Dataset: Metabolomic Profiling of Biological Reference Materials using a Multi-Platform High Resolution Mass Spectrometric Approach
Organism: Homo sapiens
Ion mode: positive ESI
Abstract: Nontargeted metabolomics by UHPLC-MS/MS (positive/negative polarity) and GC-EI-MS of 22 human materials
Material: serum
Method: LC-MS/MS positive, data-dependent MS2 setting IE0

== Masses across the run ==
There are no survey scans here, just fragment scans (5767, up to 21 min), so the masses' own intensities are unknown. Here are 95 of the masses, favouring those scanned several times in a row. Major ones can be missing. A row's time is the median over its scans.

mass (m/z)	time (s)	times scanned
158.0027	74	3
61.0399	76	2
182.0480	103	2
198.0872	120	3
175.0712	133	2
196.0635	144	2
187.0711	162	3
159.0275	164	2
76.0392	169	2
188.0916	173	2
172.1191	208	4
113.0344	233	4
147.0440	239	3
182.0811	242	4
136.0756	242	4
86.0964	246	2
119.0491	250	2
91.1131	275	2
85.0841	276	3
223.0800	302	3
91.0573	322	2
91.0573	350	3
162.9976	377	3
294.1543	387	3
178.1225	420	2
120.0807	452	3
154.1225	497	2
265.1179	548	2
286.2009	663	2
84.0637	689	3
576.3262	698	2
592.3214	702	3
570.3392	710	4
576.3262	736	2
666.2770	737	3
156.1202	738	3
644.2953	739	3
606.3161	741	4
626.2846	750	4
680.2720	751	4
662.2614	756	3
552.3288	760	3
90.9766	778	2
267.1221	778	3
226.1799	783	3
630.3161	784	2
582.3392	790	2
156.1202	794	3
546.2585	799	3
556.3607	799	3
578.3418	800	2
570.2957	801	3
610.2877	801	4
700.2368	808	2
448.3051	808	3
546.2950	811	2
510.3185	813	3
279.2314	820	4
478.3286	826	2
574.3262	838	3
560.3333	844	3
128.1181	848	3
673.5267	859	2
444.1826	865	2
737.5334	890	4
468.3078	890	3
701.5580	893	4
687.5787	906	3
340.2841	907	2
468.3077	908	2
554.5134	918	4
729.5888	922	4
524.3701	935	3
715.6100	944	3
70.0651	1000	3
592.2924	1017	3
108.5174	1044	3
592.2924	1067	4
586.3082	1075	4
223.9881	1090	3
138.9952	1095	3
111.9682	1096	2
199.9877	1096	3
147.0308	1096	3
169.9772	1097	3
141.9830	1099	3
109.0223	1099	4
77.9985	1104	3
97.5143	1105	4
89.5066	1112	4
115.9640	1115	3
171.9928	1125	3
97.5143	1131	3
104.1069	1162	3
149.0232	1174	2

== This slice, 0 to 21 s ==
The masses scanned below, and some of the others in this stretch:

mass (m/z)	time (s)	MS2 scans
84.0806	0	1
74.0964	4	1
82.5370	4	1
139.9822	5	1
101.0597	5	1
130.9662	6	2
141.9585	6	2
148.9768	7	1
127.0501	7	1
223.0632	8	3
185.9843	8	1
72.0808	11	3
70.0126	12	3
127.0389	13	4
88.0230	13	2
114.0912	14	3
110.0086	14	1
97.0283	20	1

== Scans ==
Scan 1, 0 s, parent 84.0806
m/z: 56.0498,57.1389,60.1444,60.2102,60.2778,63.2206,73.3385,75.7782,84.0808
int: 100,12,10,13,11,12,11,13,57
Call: Ion formula C5H10N+; adduct and structure open. A better scan would help confirm this.
Ranked candidates for C5H9N [M+H]+: Pentanenitrile, CCCCC#N, p=0.11; 2-Methylbutyronitrile, CCC(C)C#N, p=0.05; not listed, p=0.84
Peaks: 56.0498 C3H6N+; 84.0808 C5H10N+ precursor

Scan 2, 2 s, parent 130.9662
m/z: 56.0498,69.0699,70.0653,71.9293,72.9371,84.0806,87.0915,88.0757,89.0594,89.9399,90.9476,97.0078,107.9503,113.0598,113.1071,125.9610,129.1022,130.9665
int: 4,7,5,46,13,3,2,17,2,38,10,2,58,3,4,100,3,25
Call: Reads as inorganic or metal-containing ion.

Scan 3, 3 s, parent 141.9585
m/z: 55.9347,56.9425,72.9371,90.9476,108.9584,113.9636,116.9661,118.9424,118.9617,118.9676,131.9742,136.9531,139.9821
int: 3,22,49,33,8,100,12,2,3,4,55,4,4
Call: Reads as inorganic or metal-containing ion.

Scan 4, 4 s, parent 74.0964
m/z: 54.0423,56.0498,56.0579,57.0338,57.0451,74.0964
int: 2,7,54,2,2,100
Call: Ion formula C4H12N+; adduct and structure open.

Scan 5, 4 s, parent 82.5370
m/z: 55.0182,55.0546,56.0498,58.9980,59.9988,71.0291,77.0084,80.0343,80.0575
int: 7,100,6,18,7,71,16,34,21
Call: Formula: undetermined. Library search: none.

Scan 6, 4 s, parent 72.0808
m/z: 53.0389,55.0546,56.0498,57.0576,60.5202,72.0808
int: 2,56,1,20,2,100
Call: C4H10N+; most likely C4H9N as [M+H]+. No structure assigned.
Ranked candidates: Pyrrolidine, C1CCNC1 as [M+H]+, p=0.25; 1-amino-2-methylpropan-2-ol, CC(C)(O)CN as [M+H-H2O]+, p=0.05; not listed, p=0.70
Peaks: 55.0546 C4H7+; 72.0808 C4H10N+ precursor

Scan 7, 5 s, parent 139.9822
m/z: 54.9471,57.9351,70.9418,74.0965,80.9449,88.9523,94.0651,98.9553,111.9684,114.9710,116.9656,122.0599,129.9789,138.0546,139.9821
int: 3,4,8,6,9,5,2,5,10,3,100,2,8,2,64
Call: Reads as inorganic or metal-containing ion.

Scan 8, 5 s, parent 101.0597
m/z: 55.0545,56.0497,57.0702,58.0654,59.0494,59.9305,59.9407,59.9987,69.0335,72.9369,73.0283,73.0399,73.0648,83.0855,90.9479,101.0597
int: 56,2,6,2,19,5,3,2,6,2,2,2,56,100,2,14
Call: C5H9O2+; most likely C5H8O2 as [M+H]+. No structure assigned.
Ranked candidates for C5H8O2 [M+H]+: Methyl methacrylate, C=C(C)C(=O)OC, p=0.20; Tiglic acid, CC=C(C)C(=O)O, p=0.05; not listed, p=0.75
Peaks: 55.0545 C4H7+; 57.0702 C4H9+; 59.0494 C3H7O+; 69.0335 C4H5O+; 73.0648 C4H9O+; 101.0597 C5H9O2+ precursor

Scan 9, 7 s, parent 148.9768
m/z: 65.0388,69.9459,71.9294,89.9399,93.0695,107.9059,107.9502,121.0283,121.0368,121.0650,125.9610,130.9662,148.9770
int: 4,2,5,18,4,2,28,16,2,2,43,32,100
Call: Reads as inorganic or metal-containing ion.

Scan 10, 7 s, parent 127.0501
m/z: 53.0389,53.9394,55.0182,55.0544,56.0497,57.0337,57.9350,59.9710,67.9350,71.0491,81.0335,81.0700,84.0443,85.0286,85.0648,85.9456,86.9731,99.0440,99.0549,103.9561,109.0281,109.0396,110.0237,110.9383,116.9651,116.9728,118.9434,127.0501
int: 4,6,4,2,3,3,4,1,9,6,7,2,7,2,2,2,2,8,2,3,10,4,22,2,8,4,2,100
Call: Likely Thymine, Cc1cnc(O)nc1O (C5H6N2O2, [M+H]+).

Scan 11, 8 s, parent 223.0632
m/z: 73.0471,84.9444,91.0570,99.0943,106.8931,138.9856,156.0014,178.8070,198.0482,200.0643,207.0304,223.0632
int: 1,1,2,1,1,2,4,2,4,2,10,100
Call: Reads as siloxane background ion.

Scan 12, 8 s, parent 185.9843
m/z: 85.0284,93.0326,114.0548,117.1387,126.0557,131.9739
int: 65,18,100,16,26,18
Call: Likely iron adduct ion: FeC5H8NO3+. A better scan would help confirm this.

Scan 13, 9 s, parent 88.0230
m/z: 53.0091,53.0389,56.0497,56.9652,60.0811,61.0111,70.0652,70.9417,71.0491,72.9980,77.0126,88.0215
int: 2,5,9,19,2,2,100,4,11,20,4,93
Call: Low-mass fragments fit 56.0497 C3H6N+. Formula: undetermined. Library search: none.

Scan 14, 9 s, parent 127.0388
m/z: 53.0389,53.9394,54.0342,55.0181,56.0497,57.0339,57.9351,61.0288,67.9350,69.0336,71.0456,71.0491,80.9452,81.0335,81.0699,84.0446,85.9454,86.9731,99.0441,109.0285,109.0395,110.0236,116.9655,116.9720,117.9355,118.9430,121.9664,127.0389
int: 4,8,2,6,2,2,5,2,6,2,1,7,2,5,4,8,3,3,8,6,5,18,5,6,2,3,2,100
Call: Ion formula C6H7O3+; adduct and structure open.

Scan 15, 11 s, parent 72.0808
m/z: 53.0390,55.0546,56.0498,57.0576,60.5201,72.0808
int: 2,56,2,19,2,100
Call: C4H10N+; most likely C4H9N as [M+H]+. No structure assigned.
Ranked candidates: Pyrrolidine, C1CCNC1 as [M+H]+, p=0.25; 1-amino-2-methylpropan-2-ol, CC(C)(O)CN as [M+H-H2O]+, p=0.05; not listed, p=0.70
Peaks: 55.0546 C4H7+; 72.0808 C4H10N+ precursor

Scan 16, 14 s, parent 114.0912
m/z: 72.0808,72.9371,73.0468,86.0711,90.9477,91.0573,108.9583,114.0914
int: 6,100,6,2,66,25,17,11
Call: Ion formula C6H12NO+; adduct and structure open. Another ion of the same compound would help confirm this. Much of the strong signal is not assigned to this ion.

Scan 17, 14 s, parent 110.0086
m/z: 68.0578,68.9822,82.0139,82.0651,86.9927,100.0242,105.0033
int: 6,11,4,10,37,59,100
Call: Likely magnesium adduct ion: MgC3H4NO2+.

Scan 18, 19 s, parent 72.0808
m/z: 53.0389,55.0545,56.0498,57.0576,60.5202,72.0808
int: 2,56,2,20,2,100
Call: C4H10N+; most likely C4H9N as [M+H]+. No structure assigned.
Ranked candidates: Pyrrolidine, C1CCNC1 as [M+H]+, p=0.25; 1-amino-2-methylpropan-2-ol, CC(C)(O)CN as [M+H-H2O]+, p=0.05; not listed, p=0.70
Peaks: 55.0545 C4H7+; 72.0808 C4H10N+ precursor

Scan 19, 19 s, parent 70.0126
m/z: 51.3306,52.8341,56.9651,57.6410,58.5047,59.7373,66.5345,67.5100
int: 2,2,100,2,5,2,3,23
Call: Reads as inorganic or metal-containing ion. A better scan would help confirm this.

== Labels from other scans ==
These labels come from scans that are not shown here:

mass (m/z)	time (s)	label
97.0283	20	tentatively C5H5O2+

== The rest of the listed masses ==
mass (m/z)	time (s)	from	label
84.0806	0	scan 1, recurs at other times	probably C5H10N+ (perhaps background, or a peak's tail)
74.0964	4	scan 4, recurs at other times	probably C4H12N+ (perhaps background, or a peak's tail)
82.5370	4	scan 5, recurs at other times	unknown (perhaps background, or a peak's tail)
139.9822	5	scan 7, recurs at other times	probably an inorganic or metal-containing ion (perhaps background, or a peak's tail)
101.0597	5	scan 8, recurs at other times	probably C5H8O2 [M+H]+ (perhaps background, or a peak's tail)
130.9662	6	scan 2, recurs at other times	probably an inorganic or metal-containing ion (perhaps background, or a peak's tail)
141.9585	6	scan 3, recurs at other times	probably an inorganic or metal-containing ion (perhaps background, or a peak's tail)
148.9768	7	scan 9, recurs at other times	probably an inorganic or metal-containing ion (perhaps background, or a peak's tail)
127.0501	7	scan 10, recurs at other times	likely Thymine, C5H6N2O2 [M+H]+ (perhaps background, or a peak's tail)
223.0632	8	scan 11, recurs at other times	probably a siloxane background ion (perhaps background, or a peak's tail)
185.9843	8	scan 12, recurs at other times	probably an iron adduct ion (perhaps background, or a peak's tail)
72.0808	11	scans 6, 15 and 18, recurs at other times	probably C4H9N [M+H]+ (perhaps background, or a peak's tail)
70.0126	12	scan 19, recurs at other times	probably an inorganic or metal-containing ion (perhaps background, or a peak's tail)
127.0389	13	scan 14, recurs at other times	probably C6H7O3+ (perhaps background, or a peak's tail)
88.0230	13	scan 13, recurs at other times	unknown (perhaps background, or a peak's tail)
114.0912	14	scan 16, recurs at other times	probably C6H12NO+ (the spectrum may be mixed) (perhaps background, or a peak's tail)
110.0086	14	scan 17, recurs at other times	probably a magnesium adduct ion (perhaps background, or a peak's tail)